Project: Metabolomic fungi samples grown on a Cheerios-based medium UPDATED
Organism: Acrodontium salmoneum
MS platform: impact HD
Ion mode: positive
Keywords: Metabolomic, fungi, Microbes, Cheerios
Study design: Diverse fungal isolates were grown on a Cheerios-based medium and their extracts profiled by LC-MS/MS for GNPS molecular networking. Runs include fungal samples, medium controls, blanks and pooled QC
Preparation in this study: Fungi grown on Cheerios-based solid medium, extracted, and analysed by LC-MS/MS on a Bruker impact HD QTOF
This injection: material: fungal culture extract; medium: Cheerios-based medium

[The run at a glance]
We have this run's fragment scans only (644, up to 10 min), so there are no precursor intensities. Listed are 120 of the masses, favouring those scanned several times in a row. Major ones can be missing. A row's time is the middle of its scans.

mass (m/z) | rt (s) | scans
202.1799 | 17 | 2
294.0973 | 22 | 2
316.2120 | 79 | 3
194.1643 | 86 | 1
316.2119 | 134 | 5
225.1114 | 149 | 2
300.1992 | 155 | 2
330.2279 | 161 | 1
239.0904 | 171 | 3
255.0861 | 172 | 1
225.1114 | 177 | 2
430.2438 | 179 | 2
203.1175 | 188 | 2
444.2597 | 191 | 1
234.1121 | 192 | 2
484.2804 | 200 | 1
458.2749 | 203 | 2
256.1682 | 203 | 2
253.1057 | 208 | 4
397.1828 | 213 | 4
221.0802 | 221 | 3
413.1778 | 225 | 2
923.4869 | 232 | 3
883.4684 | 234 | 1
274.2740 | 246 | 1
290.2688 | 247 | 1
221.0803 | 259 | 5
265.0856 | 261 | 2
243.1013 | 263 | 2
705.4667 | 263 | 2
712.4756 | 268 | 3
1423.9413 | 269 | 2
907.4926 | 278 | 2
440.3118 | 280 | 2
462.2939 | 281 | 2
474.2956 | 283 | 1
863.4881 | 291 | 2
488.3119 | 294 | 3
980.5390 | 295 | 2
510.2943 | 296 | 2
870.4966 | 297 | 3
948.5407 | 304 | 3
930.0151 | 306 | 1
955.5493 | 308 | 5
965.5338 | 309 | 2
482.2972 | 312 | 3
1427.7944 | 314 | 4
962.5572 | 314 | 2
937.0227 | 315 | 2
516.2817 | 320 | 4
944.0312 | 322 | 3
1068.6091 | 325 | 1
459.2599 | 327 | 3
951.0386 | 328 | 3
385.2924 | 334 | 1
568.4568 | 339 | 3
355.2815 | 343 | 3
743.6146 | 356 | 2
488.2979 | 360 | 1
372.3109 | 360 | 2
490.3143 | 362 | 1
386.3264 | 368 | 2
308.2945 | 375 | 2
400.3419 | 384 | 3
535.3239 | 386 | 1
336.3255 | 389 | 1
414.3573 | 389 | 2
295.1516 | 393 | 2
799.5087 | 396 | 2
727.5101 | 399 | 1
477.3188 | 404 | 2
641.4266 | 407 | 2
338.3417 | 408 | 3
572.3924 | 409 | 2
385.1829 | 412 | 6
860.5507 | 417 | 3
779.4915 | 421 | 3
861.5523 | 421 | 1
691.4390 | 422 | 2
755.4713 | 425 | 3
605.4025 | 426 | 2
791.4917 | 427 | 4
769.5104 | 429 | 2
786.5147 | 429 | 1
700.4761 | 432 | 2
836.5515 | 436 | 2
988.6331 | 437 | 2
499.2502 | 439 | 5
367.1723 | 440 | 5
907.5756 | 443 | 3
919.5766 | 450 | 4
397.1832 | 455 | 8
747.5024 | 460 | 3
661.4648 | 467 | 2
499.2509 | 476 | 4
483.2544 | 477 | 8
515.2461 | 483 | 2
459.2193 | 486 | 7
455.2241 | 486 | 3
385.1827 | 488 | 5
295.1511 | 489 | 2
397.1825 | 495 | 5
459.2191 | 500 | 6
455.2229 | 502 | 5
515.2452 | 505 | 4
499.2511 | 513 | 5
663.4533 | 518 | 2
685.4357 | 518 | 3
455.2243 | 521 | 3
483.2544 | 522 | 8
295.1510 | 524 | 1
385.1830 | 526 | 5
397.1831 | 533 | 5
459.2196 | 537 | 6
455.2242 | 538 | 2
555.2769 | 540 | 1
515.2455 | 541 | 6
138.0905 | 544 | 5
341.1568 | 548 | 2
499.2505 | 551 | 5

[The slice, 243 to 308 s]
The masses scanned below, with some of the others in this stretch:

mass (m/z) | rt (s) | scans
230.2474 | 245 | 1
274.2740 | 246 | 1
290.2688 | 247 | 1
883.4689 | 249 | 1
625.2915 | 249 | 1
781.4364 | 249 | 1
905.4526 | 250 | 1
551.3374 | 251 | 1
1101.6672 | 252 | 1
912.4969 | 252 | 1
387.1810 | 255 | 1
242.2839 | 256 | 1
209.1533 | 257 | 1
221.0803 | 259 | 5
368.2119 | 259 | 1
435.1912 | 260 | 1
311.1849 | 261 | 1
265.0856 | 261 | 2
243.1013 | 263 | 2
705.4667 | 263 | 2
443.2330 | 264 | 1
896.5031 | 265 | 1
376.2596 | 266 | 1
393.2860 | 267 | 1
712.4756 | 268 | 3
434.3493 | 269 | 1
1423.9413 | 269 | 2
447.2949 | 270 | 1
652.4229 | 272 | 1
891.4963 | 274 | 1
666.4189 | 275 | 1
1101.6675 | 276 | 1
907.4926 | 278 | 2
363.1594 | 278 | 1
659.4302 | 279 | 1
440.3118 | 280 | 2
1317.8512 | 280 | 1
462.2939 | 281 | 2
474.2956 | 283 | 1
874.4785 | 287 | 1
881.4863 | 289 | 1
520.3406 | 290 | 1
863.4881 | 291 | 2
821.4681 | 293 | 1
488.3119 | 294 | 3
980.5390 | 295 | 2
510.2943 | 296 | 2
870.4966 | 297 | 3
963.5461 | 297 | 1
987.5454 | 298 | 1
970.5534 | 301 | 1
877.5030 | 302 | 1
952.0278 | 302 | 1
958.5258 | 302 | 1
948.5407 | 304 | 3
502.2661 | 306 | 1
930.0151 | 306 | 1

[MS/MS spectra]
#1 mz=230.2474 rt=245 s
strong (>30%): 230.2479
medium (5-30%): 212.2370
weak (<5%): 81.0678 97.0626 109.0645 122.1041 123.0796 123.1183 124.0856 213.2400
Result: Composition C14H32NO+; not identified further.

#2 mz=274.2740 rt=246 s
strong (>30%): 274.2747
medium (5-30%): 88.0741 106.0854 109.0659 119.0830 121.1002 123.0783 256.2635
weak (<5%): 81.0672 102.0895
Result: Fragments with one fitting formula: 106.0854 C4H12NO2+.

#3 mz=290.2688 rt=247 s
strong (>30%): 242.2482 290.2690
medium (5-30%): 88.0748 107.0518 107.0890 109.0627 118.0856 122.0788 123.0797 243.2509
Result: Best ion formula, uncertain: C16H36NO3+. A better scan would help confirm this.

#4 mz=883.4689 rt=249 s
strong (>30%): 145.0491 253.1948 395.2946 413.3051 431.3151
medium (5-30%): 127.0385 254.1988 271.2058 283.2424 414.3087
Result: Best ion formula, uncertain: C45H71O17+.

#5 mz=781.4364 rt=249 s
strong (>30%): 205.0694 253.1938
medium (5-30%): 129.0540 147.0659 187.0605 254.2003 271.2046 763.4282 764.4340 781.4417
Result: Best ion formula, uncertain: C41H65O14+. A better scan would help confirm this. (p = 0.88).
Annotated peaks:
- 129.0540 C6H9O3+
- 205.0694 C8H13O6+
- 253.1938 C19H25+
- 271.2046 C19H27O+
- 781.4417 C41H65O14+ (precursor)

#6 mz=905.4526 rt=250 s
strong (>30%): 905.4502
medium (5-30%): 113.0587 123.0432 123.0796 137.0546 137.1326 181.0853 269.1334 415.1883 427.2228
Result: Likely formula C47H68O17 ([M+H]+, ion C47H69O17+).

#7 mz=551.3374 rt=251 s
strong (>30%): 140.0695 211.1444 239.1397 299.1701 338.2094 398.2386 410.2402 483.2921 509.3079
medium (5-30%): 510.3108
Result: Unknown.

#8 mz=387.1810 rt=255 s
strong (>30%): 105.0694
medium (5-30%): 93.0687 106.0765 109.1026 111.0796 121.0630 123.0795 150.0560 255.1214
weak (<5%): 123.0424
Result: Likely formula C22H26O6 ([M+H]+, ion C22H27O6+). (p = 0.86).
Annotated peaks:
- 93.0687 C7H9+
- 105.0694 C8H9+
- 111.0796 C7H11O+
- 255.1214 C13H19O5+
Structure candidates for C22H26O6 [M+H]+, most likely first:
- Cc1ccc(C2OC3COC(c4ccc(C)cc4)OC3C(C(O)CO)O2)cc1: 51%
- Cc1ccc(C2OCC(C3OC(c4ccc(C)cc4)OC3C(O)CO)O2)cc1: 5%
- Cc1ccc(C2OCC(C(O)C(O)C3COC(c4ccc(C)cc4)O3)O2)cc1: 4%
- other: 40%

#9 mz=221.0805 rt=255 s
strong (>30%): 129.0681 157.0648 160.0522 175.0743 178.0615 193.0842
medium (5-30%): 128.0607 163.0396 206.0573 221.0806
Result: Likely formula C12H12O4 ([M+H]+, ion C12H13O4+). A better scan would help confirm this. (p = 0.92).
Annotated peaks:
- 128.0607 C10H8+•
- 157.0648 C11H9O+
- 175.0743 C11H11O2+
- 178.0615 C10H10O3+•
- 193.0842 C11H13O3+
- 221.0806 C12H13O4+ (precursor)

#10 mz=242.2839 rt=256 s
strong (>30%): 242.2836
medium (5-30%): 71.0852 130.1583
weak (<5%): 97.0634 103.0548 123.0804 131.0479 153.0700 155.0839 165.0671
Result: Composition C16H36N+; not identified further. (p = 0.99). Class: Organonitrogen compounds.
Annotated peaks:
- 71.0852 C5H11+
- 130.1583 C8H20N+
- 242.2836 C16H36N+ (precursor)

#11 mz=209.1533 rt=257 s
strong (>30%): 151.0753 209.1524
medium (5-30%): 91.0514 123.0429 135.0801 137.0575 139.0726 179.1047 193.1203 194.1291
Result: Likely formula C13H20O2 ([M+H]+, ion C13H21O2+). A better scan would help confirm this. (p = 0.92).
Annotated peaks:
- 135.0801 C9H11O+
- 151.0753 C9H11O2+
- 193.1203 C12H17O2+
- 194.1291 C12H18O2+•
- 209.1524 C13H21O2+ (precursor)

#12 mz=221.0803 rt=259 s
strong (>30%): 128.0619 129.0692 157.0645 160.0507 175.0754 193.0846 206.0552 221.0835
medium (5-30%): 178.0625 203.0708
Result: Likely formula C12H12O4 ([M+H]+, ion C12H13O4+). A better scan would help confirm this. (p = 0.92).
Annotated peaks:
- 128.0619 C10H8+•
- 129.0692 C10H9+
- 157.0645 C11H9O+
- 160.0507 C10H8O2+•
- 175.0754 C11H11O2+
- 178.0625 C10H10O3+•
- 193.0846 C11H13O3+

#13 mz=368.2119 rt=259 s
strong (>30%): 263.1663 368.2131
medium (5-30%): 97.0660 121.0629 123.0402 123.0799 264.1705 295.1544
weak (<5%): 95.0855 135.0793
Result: Fragments with one fitting formula: 95.0855 C7H11+.

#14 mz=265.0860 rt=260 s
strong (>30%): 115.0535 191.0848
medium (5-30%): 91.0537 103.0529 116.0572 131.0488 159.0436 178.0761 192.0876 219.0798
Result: Composition C17H13O3+; not identified further. (p = 1.00).
Annotated peaks:
- 91.0537 C7H7+
- 103.0529 C8H7+
- 115.0535 C9H7+
- 131.0488 C9H7O+
- 159.0436 C10H7O2+
- 178.0761 C14H10+•
- 191.0848 C15H11+
- 219.0798 C16H11O+

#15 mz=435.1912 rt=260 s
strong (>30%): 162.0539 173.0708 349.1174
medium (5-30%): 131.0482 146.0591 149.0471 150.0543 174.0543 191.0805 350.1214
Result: Composition C25H27N2O5+; not identified further. (p = 0.92). Class: Carboxylic acids and derivatives.
Annotated peaks:
- 131.0482 C9H7O+
- 146.0591 C9H8NO+
- 150.0543 C8H8NO2+
- 162.0539 C9H8NO2+
- 173.0708 C10H9N2O+
- 174.0543 C10H8NO2+
- 191.0805 C10H11N2O2+
- 349.1174 C20H17N2O4+

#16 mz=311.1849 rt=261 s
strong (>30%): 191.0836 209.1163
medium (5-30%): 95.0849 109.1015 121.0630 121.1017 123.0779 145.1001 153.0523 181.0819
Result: Composition C17H27O5+; not identified further. (p = 0.98).
Annotated peaks:
- 95.0849 C7H11+
- 109.1015 C8H13+
- 145.1001 C11H13+
- 209.1163 C12H17O3+
Structure candidates for C17H26O5 [M+H]+, most likely first:
- Botrydial, CC(=O)OC1CC(C)C(C=O)C2(O)C1C(C)(C)CC2(C)C=O: 21%
- other: 79%

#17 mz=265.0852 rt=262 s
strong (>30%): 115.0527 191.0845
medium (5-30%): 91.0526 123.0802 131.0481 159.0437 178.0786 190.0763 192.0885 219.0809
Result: Mass differences fit C2H2O3 to 191.0845.

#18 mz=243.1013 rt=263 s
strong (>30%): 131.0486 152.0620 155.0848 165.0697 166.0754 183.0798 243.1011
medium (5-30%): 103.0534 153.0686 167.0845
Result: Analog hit: Desmethoxyyangonin | COc1cc(C=Cc2ccccc2)oc(=O)c1 | [M+H]+ | delta +14.0157 | +CH2. So [M+H]+ of C15H14O3. Reads as one more CH2 (methylated form or homolog). The link is tentative.
Annotated peaks:
- 103.0534 C8H7+
- 131.0486 C9H7O+
- 152.0620 C12H8+•
- 153.0686 C12H9+
- 155.0848 C12H11+
- 165.0697 C13H9+
- 167.0845 C13H11+
- 183.0798 C13H11O+
- 243.1011 C15H15O3+ (precursor)

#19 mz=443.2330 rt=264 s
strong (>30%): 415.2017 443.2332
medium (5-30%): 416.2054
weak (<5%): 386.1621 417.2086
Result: Best ion formula, uncertain: C28H31N2O3+.

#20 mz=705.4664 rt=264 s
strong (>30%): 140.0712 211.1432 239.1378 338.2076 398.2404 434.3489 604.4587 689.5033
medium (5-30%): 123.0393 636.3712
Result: No confident match or formula.

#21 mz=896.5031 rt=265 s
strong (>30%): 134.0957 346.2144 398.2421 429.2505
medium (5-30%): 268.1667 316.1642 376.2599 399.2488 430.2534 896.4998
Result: Fragments with one fitting formula: 134.0957 C9H12N+.

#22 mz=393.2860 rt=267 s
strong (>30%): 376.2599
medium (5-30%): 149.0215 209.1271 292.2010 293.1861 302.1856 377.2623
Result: Composition C21H37N4O3+; not identified further.

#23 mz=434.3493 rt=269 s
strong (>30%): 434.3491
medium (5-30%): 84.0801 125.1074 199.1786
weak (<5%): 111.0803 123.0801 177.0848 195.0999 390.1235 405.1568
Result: Fragments with one fitting formula: 125.1074 C7H13N2+, 111.0803 C7H11O+, 84.0801 C5H10N+. Possible markers: 84.0801 (lysine or pipecolate immonium).

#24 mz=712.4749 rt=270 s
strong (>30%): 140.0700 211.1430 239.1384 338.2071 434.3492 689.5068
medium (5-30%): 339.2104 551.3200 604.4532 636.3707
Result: Fragments with one fitting formula: 140.0700 C7H10NO2+.

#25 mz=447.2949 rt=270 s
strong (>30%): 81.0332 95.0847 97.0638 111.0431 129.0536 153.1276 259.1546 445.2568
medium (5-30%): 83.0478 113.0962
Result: Best ion formula, uncertain: C23H43O8+. (p = 0.55).
Annotated peaks:
- 81.0332 C5H5O+
- 83.0478 C5H7O+
- 95.0847 C7H11+
- 97.0638 C6H9O+
- 111.0431 C6H7O2+
- 113.0962 C7H13O+
- 129.0536 C6H9O3+

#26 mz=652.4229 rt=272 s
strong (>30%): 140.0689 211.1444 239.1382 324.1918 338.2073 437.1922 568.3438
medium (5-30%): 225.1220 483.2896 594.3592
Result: Not annotated.

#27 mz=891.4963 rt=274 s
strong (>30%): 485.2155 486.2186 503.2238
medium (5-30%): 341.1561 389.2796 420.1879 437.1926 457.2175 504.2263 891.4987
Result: Likely formula C46H66N8O10 ([M+H]+, ion C46H67N8O10+). (p = 0.93). Class: Peptidomimetics.
Annotated peaks:
- 389.2796 C26H35N3+•
- 891.4987 C46H67N8O10+ (precursor)
Structure candidates, most likely first:
- CCCCCC=CC=CC(O)CCCCCCCC(=O)NC(CCC(N)=O)C(=O)NC1C(=O)NCCC(=O)NC(Cc2c[nH]c3ccccc23)C(=O)NC(CO)C(=O)NCC(=O)OC1C as [M+H-H2O]+: 19%
- CCC=CCC=CCC=CCCCCCCCC(=O)NC(CCC(N)=O)C(=O)NC1C(=O)NCCC(=O)NC(Cc2c[nH]c3ccccc23)C(=O)NC(CO)C(=O)NCC(=O)OC1C as [M+H]+ (in silico): 6%
- other: 75%

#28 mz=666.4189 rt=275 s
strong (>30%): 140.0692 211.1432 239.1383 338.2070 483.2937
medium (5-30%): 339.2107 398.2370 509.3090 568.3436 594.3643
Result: Tentative formulas, best first: C33H62N3NaO7P+, score 0.19.

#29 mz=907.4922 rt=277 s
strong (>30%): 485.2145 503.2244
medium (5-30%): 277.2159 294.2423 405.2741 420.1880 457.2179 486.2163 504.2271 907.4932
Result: [M+H]+ of C46H66N8O11; probably Aselacin C, CCCCCC=CC=CC(=O)CCCCCCCC(=O)NC(CCC(N)=O)C(=O)NC1C(=O)NCCC(=O)NC(Cc2c[nH]c3ccccc23)C(=O)NC(CO)C(=O)NCC(=O)OC1C or a near isomer. (p = 0.73). Class: Peptidomimetics.
Annotated peaks:
- 277.2159 C18H29O2+
- 294.2423 C18H32NO2+
- 907.4932 C46H67N8O11+ (precursor)

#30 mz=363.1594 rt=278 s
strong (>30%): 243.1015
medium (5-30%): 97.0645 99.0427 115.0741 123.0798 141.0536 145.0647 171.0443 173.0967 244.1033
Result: Fragments with one fitting formula: 141.0536 C7H9O3+, 97.0645 C6H9O+.

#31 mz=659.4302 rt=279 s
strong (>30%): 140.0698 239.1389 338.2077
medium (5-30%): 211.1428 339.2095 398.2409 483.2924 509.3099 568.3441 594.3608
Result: Best ion formula, uncertain: C40H60NaO6+. A better scan would help confirm this. (p = 0.79).
Annotated peaks:
- 239.1389 C15H20NaO+
- 338.2077 C19H30O5+•
- 398.2409 C23H35NaO4+•

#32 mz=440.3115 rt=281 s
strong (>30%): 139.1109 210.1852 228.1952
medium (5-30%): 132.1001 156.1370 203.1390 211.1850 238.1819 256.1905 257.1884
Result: Best ion formula, uncertain: C23H42N3O5+. This ion alone may not settle the call.

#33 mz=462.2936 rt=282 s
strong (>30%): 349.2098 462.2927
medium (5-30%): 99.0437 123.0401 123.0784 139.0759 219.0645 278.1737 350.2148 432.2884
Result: Best ion formula, uncertain: C23H41N3NaO5+. A better scan would help confirm this. (p = 0.74).
Annotated peaks:
- 99.0437 C5H7O2+
- 219.0645 C12H11O4+
- 278.1737 C16H24NO3+
- 349.2098 C19H29N2O4+
- 462.2927 C23H41N3NaO5+ (precursor)
Structure candidates for C23H41N3O5 [M+Na]+, most likely first:
- CCC(C)C1NC(=O)C(C(C)C)NC(=O)CCCCCCCC(=O)NCCCOC1=O: 14%
- CCC(C)C1NC(=O)C(C(C)C)NC(=O)CCCCCCCC(=O)NC(C)COC1=O: 10%
- Beauveriolide VI, CCCCC(C)C1CC(=O)NC(C(C)C)C(=O)NC(C)C(=O)NC(CC(C)C)C(=O)O1: 10%
- Beauveriolide V, CCCCC(C)C1CC(=O)NC(C(C)C)C(=O)NC(C)C(=O)NC(C(C)CC)C(=O)O1: 6%
- other: 60%

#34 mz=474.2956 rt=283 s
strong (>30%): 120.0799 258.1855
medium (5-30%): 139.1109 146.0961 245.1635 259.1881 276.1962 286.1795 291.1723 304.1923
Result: [M+H]+ of C26H39N3O5; a weak lead is Beauveriolide VII, CCCCC(C)C1CC(=O)NC(Cc2ccccc2)C(=O)NC(C)C(=O)NC(C(C)C)C(=O)O1 or something close to it. (p = 0.60). Class: Peptidomimetics.
Annotated peaks:
- 120.0799 C8H10N+
- 139.1109 C9H15O+
- 146.0961 C10H12N+
- 245.1635 C15H21N2O+
- 286.1795 C18H24NO2+

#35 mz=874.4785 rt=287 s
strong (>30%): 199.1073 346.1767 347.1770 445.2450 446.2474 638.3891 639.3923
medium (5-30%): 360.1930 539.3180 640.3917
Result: Unassigned.

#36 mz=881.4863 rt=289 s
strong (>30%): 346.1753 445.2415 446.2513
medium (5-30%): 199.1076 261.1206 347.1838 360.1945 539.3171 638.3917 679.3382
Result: Unknown.

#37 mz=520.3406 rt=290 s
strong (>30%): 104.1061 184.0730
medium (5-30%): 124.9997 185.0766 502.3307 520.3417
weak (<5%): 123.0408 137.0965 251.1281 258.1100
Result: Level 3: LPC 18:2 | C26H50NO7P | [M+H]+. The chain is known only by its carbons and double bonds.
Annotated peaks:
- 104.1061 C5H14NO+
- 124.9997 C2H6O4P+
- 184.0730 C5H15NO4P+
- 520.3417 C26H51NO7P+ (precursor)

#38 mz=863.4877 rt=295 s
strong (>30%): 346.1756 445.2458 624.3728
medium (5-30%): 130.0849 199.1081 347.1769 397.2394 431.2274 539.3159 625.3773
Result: Not annotated.

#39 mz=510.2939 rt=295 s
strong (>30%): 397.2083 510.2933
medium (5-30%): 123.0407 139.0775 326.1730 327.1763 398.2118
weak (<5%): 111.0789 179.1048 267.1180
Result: Likely formula C27H41N3O5 ([M+Na]+, ion C27H41N3NaO5+). This ion alone may not settle the call. (p = 0.92).
Annotated peaks:
- 179.1048 C11H15O2+
- 267.1180 C12H20NaO5+
- 326.1730 C20H24NO3+
- 327.1763 C15H25N3O5+•
- 510.2933 C27H41N3NaO5+ (precursor)

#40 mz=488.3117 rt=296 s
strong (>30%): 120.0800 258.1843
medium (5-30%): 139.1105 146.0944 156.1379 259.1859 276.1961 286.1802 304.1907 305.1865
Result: Appears at about the same time as scan 39, and together they fit one molecule, C27H41N3O5, as [M+Na]+ there and [M+H]+ here. Without that clue: Fragments with one fitting formula: 156.1379 C9H18NO+, 120.0800 C8H10N+. Possible markers: 120.0800 (phenylalanine immonium).

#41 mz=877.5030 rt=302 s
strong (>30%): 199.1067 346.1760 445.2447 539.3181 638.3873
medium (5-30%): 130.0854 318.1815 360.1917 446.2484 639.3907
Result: Fragments with one fitting formula: 130.0854 C6H12NO2+.

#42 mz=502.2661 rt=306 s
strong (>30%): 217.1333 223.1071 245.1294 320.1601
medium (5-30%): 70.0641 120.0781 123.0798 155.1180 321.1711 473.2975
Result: Fragments with one fitting formula: 70.0641 C4H8N+. Possible markers: 70.0641 (proline immonium).

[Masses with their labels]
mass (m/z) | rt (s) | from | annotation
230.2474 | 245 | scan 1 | probably C14H32NO+
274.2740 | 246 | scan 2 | no label
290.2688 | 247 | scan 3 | tentatively C16H36NO3+
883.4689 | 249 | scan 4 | tentatively C45H71O17+
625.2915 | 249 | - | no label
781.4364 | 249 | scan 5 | tentatively C41H65O14+
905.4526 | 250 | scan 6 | probably C47H68O17 [M+H]+
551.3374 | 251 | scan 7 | no label
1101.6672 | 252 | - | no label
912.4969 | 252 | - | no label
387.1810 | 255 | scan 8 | probably C22H26O6 [M+H]+
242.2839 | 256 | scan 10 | C16H36N+
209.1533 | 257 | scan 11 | probably C13H20O2 [M+H]+
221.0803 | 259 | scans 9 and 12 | probably C12H12O4 [M+H]+
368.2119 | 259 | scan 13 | no label
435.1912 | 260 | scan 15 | C25H27N2O5+
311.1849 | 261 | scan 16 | C17H27O5+
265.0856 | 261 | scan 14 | C17H13O3+
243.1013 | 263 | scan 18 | probably C15H14O3 [M+H]+
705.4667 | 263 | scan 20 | no label
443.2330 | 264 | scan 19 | tentatively C28H31N2O3+
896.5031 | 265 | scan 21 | no label
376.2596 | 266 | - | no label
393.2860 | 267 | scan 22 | probably C21H37N4O3+
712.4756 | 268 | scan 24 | no label
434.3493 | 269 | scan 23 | no label
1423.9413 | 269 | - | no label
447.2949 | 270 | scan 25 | tentatively C23H43O8+
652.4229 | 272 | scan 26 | no label
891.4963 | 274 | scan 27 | probably C46H66N8O10 [M+H]+
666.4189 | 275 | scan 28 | no label
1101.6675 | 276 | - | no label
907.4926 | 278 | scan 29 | likely Aselacin C or an isomer, C46H66N8O11 [M+H]+
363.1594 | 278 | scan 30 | no label
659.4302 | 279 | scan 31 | tentatively C40H60NaO6+
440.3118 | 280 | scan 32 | tentatively C23H42N3O5+
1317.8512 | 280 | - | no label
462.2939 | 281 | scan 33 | tentatively C23H41N3NaO5+
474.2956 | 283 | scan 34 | tentatively Beauveriolide VII or an isomer, C26H39N3O5 [M+H]+
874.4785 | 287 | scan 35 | no label
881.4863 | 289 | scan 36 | no label
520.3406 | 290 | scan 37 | LPC 18:2, C26H50NO7P [M+H]+
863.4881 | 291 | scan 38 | no label
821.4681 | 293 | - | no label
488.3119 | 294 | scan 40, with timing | probably [M+H]+ of the molecule that gives 510.2943 (C27H41N3O5)
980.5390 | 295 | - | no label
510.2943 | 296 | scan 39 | probably C27H41N3O5 [M+Na]+
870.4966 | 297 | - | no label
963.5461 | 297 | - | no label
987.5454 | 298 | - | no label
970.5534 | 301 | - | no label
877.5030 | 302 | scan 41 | no label
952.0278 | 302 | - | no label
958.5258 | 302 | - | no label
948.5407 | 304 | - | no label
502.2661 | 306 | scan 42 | no label
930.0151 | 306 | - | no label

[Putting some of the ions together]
- At 296 s, 2 masses probably come from one molecule, C27H41N3O5: 510.2943 [M+Na]+ and 488.3119 [M+H]+.